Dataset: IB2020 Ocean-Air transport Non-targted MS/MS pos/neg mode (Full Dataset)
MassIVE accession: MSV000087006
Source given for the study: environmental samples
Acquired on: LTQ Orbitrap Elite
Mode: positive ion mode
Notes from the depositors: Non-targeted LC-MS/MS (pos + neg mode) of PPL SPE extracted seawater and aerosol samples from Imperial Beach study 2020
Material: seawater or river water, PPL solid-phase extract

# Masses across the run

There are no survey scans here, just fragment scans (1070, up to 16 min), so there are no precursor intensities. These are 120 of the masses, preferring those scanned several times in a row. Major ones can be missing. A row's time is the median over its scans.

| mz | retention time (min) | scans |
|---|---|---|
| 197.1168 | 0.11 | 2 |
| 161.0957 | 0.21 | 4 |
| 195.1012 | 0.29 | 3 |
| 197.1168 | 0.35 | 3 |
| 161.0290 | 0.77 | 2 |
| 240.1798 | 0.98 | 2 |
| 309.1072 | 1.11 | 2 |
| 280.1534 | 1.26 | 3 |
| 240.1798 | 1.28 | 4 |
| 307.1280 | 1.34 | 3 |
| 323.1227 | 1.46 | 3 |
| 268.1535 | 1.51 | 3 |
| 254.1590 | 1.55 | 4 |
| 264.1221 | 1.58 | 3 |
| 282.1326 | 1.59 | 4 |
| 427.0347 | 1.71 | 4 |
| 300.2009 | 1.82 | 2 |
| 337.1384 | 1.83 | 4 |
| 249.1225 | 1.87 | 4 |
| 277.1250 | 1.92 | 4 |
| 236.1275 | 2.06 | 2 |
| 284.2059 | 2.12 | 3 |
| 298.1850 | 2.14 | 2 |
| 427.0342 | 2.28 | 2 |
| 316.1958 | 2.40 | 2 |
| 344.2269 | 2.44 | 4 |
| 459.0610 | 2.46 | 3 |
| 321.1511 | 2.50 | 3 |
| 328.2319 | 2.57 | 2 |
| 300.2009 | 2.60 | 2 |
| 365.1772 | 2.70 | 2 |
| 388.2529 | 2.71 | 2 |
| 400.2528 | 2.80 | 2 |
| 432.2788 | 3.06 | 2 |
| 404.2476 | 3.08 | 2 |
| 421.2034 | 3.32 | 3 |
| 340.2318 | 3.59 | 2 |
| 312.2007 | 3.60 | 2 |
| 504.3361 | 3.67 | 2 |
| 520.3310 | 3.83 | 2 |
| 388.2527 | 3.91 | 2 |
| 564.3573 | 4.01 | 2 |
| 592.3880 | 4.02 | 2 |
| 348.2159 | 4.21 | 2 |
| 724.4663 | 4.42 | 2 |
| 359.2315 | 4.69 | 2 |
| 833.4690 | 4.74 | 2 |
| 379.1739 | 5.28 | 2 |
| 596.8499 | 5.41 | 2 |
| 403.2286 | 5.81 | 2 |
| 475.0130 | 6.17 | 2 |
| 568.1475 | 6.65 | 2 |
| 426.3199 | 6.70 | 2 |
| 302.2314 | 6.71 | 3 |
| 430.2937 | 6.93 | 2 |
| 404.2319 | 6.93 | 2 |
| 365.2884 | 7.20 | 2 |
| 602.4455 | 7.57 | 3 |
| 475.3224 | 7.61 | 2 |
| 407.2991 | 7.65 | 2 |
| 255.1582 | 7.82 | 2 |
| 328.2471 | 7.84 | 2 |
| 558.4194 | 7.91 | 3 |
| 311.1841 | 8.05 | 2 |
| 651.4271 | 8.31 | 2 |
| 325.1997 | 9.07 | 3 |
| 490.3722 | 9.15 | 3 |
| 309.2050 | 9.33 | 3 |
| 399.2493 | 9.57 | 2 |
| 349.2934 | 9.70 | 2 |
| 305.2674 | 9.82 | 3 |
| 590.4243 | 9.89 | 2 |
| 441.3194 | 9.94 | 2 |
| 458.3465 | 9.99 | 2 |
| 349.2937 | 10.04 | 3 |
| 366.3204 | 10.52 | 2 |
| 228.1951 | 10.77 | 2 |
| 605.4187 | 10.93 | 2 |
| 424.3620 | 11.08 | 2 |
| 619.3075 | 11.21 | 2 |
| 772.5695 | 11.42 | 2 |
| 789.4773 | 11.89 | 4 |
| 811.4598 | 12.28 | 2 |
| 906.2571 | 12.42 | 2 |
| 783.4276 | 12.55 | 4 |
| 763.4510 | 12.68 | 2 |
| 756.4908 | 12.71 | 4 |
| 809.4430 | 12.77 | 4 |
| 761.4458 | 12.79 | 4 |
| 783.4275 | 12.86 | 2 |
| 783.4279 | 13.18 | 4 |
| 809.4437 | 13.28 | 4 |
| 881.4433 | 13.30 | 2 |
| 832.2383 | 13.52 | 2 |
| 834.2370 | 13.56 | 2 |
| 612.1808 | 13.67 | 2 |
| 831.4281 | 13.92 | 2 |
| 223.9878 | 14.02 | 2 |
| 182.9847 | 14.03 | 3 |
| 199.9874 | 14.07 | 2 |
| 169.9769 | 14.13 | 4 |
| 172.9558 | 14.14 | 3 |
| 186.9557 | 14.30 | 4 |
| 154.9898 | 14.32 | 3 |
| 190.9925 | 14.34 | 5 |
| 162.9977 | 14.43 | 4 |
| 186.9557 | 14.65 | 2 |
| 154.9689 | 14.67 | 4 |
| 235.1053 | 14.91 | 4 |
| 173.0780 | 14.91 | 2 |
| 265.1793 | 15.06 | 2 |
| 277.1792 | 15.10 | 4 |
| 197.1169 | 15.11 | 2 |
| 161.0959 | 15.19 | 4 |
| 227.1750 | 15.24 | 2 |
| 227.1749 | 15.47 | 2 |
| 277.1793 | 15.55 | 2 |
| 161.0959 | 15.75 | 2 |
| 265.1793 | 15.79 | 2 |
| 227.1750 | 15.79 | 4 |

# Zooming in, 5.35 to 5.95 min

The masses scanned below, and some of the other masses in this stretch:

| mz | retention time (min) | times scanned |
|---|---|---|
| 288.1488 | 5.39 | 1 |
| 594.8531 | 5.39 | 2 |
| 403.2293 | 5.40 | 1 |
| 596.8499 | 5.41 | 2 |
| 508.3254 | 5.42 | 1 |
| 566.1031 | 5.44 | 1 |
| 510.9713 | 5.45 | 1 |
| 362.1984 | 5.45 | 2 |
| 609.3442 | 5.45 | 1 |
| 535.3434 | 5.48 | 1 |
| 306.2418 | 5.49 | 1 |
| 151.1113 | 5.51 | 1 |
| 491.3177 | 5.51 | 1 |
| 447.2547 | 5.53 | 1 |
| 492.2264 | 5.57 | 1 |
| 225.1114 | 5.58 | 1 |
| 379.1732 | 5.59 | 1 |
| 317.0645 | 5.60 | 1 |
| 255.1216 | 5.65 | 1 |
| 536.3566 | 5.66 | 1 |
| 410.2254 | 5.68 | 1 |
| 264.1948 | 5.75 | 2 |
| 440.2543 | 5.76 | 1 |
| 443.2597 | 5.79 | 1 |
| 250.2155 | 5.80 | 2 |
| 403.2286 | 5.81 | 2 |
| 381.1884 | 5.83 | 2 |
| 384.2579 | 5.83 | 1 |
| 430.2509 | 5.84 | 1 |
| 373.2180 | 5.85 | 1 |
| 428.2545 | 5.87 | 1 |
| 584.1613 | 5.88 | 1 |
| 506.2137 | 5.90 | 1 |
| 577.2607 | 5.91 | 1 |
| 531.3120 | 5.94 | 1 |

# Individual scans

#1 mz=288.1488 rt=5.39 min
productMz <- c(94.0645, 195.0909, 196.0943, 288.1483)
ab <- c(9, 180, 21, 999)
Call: [M+H]+ of C19H17N3; best candidate, uncertain: Triphenylguanidine, c1ccc(N=C(Nc2ccccc2)Nc2ccccc2)cc1. Estimated probability 0.65. Class: Benzene and substituted derivatives.
Assigned peaks:
  94.0645 C6H8N+
  195.0909 C13H11N2+ (loss of C6H7N)
  288.1483 C19H18N3+ (precursor)
Candidates for C19H17N3 [M+H]+, with the chance of each:
  65% Triphenylguanidine, c1ccc(N=C(Nc2ccccc2)Nc2ccccc2)cc1
  35% none of these

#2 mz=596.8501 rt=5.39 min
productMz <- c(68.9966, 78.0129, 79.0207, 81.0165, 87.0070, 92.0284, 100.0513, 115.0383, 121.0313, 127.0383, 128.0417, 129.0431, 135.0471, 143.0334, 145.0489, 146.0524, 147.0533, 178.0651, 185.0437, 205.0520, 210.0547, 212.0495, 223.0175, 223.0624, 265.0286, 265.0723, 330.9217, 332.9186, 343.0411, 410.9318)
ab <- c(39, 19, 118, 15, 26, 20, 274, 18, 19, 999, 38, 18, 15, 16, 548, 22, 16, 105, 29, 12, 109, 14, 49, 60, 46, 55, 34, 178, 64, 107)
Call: By mass alone: 145.0489 C6H9O4+, 127.0383 C6H7O3+.

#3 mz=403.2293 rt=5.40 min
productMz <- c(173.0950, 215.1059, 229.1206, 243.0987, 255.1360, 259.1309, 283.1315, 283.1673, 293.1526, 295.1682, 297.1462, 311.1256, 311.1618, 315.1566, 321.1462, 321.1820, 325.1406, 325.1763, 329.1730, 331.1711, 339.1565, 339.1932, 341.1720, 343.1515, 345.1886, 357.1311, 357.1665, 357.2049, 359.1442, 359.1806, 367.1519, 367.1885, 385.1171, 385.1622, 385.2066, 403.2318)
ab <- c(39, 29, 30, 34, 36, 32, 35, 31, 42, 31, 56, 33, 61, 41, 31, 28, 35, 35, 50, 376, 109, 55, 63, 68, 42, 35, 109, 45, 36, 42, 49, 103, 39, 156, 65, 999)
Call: Likely calcium adduct ion: CaC18H39N2O3S+. Estimated probability 0.52.

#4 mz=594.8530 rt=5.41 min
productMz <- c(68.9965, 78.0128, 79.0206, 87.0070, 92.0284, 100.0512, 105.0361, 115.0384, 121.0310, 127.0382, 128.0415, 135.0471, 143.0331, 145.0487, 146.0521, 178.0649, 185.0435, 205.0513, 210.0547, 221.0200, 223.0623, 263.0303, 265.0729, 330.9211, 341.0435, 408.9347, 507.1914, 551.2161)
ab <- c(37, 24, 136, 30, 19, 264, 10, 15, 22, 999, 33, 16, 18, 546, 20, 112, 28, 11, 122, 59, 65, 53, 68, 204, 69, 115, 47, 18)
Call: By mass alone: 145.0487 C6H9O4+, 127.0382 C6H7O3+.

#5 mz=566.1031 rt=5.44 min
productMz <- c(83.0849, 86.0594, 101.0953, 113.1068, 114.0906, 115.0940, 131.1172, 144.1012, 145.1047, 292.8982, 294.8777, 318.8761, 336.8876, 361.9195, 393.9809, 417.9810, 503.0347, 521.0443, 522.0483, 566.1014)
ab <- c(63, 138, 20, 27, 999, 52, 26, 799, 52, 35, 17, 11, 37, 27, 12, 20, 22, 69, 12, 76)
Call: Ranked ion formulas (unconfirmed): C25H30BrClN3O5+ 0.08. By mass alone: 144.1012 C7H14NO2+, 114.0906 C6H12NO+, 86.0594 C4H8NO+, 83.0849 C6H11+.

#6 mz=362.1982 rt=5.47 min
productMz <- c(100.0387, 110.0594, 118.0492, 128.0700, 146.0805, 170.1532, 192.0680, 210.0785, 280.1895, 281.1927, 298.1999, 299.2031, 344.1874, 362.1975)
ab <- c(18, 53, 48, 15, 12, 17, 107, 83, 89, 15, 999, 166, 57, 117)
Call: Tentative composition C17H32NO5S+. This scan alone may not settle the call. Estimated probability 0.79.
Assigned peaks:
  110.0594 C6H8NO+
  118.0492 C4H8NO3+
  192.0680 C7H14NO3S+
  210.0785 C7H16NO4S+
  280.1895 C16H26NO3+
  298.1999 C16H28NO4+ (loss of CH4OS)
  344.1874 C17H30NO4S+ (loss of H2O)
  362.1975 C17H32NO5S+ (precursor)

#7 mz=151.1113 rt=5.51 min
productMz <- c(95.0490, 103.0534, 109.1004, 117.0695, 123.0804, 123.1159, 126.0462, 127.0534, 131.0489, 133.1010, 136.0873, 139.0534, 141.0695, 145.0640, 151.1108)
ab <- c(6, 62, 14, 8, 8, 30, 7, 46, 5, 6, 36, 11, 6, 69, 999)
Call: Composition C10H15O+; not identified further. Estimated probability 0.99.
Assigned peaks:
  95.0490 C6H7O+ (loss of C4H8)
  103.0534 C8H7+
  109.1004 C8H13+ (loss of C2H2O)
  117.0695 C9H9+
  123.0804 C8H11O+ (loss of C2H4)
  123.1159 C9H15+ (loss of CO)
  133.1010 C10H13+ (loss of H2O)
  136.0873 C9H12O+•
  151.1108 C10H15O+ (precursor)
Candidates for C10H14O [M+H]+, with the chance of each:
  15% 2,3,4,4-tetramethylcyclohexa-2,5-dien-1-one, CC1=C(C)C(C)(C)C=CC1=O
  85% none of these

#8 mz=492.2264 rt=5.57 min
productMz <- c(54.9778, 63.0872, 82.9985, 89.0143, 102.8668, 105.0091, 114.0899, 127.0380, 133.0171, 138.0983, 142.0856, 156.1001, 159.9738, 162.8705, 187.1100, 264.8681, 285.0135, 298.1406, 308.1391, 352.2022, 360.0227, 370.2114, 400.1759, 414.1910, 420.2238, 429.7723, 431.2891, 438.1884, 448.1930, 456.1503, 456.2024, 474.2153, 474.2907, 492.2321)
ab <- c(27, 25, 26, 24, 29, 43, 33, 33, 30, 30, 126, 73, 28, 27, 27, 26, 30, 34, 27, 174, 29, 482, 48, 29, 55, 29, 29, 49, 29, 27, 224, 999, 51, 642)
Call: Ranked ion formulas (unconfirmed): C22H40NO7P2+ 0.44. Precursor loses H2O to 474.2153. By mass alone: 142.0856 C7H12NO2+.

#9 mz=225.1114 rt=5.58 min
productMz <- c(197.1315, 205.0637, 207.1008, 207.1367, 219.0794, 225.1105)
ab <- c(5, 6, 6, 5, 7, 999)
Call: Tentative composition C12H17O4+.

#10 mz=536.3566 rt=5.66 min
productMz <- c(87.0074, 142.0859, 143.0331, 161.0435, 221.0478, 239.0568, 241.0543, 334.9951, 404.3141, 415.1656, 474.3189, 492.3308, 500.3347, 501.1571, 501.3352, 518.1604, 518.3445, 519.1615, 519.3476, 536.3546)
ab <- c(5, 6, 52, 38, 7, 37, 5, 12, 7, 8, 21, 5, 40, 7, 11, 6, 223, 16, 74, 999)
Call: Tentative composition C30H50NO7+. Estimated probability 0.83.
Assigned peaks:
  143.0331 C6H7O4+
  161.0435 C6H9O5+
  239.0568 C14H9NO3+•
  474.3189 C28H44NO5+ (loss of C2H6O2)
  500.3347 C30H46NO5+ (loss of 2 H2O)
  518.3445 C30H48NO6+ (loss of H2O)
  536.3546 C30H50NO7+ (precursor)

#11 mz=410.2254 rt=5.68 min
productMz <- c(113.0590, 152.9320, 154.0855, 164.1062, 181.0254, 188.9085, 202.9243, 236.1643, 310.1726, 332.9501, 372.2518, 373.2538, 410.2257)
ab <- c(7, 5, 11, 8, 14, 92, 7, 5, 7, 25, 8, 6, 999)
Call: By mass alone: 164.1062 C10H14NO+, 154.0855 C8H12NO2+, 113.0590 C6H9O2+.

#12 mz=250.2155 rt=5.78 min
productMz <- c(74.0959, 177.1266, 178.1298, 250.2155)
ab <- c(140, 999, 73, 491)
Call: C16H28NO+; most likely C16H27NO as [M+H]+. No structure assigned. Estimated probability 0.87. Class: Benzene and substituted derivatives.
Assigned peaks:
  74.0959 C4H12N+
  177.1266 C12H17O+ (loss of C4H11N)
  250.2155 C16H28NO+ (precursor)

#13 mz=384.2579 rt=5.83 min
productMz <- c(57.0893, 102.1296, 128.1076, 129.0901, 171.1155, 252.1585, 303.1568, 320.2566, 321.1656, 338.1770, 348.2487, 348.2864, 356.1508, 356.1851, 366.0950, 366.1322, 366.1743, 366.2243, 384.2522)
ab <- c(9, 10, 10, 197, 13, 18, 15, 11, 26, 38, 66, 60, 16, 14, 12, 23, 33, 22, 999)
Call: By mass alone: 171.1155 C13H15+, 129.0901 C7H13O2+.

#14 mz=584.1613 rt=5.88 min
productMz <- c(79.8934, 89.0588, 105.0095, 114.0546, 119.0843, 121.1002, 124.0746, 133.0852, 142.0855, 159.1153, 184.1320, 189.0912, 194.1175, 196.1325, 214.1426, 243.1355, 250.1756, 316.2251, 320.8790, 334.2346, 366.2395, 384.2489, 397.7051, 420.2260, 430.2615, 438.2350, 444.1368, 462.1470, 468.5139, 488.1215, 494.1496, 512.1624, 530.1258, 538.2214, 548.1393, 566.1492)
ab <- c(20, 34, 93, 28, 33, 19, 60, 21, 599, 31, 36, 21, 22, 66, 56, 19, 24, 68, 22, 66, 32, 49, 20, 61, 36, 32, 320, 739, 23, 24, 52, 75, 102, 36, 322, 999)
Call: Ranked ion formulas (unconfirmed): C22H37Cl2NNaO11+ 0.09. Precursor loses H2O to 566.1492, 2 H2O to 548.1393. By mass alone: 142.0855 C7H12NO2+, 124.0746 C7H10NO+.

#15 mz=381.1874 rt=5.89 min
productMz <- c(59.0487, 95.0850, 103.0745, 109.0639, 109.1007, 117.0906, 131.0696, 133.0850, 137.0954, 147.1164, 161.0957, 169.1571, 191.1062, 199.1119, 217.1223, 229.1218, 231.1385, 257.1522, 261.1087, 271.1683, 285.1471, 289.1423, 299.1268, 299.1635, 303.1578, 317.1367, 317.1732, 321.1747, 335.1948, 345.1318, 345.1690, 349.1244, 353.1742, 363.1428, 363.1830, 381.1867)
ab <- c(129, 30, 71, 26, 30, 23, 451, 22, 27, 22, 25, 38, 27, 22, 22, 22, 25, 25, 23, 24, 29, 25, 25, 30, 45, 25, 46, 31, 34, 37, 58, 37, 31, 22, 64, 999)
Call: C18H30NaO7+; most likely C18H30O7 as [M+Na]+. No structure assigned. This scan alone may not settle the call. Estimated probability 0.88.
Assigned peaks:
  59.0487 C3H7O+
  95.0850 C7H11+
  103.0745 C5H11O2+
  109.0639 C7H9O+
  109.1007 C8H13+
  117.0906 C6H13O2+
  131.0696 C6H11O3+
  133.0850 C6H13O3+
  137.0954 C9H13O+
  147.1164 C11H15+
  161.0957 C11H13O+
  169.1571 C11H21O+
  191.1062 C12H15O2+
  229.1218 C15H17O2+
  257.1522 C17H21O2+
  261.1087 C13H18NaO4+
  285.1471 C18H21O3+
  289.1423 C17H21O4+
  303.1578 C18H23O4+
  381.1867 C18H30NaO7+ (precursor)

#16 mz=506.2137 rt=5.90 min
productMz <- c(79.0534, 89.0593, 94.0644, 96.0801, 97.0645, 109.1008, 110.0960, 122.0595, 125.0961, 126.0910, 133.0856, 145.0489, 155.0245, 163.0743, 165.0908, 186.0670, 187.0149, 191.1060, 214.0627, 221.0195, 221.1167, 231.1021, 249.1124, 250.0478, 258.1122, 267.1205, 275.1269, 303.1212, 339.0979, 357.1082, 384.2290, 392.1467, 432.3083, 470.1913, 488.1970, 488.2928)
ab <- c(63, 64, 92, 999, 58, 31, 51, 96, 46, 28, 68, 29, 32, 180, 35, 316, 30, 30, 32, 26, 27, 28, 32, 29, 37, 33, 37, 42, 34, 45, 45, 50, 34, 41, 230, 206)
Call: Ranked ion formulas (unconfirmed): C27H33NNaO7+ 0.13. By mass alone: 122.0595 C7H8NO+, 110.0960 C7H12N+, 97.0645 C6H9O+, 96.0801 C6H10N+, 94.0644 C6H8N+, 89.0593 C4H9O2+, 79.0534 C6H7+.

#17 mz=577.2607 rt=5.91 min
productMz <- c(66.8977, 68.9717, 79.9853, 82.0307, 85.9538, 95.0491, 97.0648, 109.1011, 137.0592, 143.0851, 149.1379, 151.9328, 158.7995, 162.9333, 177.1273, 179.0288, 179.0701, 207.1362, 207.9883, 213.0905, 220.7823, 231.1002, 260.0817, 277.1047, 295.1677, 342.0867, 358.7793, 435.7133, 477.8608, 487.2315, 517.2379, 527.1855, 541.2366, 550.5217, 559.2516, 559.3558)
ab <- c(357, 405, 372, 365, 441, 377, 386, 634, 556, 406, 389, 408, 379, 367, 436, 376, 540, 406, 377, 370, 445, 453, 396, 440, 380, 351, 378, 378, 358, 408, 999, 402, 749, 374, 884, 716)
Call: Composition C28H42NaO11+; not identified further. This scan alone may not settle the call.

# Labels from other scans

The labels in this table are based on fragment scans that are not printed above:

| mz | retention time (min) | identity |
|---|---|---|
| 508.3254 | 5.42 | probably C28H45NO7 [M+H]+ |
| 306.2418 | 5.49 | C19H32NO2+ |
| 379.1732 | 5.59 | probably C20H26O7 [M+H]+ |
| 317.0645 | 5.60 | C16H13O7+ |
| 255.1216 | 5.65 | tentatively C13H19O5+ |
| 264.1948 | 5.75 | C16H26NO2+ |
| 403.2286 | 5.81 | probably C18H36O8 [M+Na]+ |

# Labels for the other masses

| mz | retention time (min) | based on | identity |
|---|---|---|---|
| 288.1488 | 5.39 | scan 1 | tentatively Triphenylguanidine, C19H17N3 [M+H]+, usually a lab contaminant |
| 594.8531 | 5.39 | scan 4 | no label |
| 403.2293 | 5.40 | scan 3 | probably a calcium adduct ion |
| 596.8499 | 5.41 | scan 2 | no label |
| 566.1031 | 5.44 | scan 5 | no label |
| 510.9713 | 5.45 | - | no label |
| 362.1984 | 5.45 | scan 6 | tentatively C17H32NO5S+ |
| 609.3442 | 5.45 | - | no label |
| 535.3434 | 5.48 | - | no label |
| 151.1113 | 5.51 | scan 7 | C10H15O+ |
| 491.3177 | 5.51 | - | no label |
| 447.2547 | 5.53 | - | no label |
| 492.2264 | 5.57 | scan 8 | no label |
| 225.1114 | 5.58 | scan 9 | tentatively C12H17O4+ |
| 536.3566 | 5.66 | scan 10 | tentatively C30H50NO7+ |
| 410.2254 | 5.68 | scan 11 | no label |
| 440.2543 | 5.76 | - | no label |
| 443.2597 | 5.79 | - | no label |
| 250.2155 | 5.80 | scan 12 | probably C16H27NO [M+H]+ |
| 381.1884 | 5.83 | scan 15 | probably C18H30O7 [M+Na]+ |
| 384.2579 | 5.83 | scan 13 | no label |
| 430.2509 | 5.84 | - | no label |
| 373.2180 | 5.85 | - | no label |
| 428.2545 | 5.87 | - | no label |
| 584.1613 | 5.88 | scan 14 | no label |
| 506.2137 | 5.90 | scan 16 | no label |
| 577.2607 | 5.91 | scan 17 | probably C28H42NaO11+ |
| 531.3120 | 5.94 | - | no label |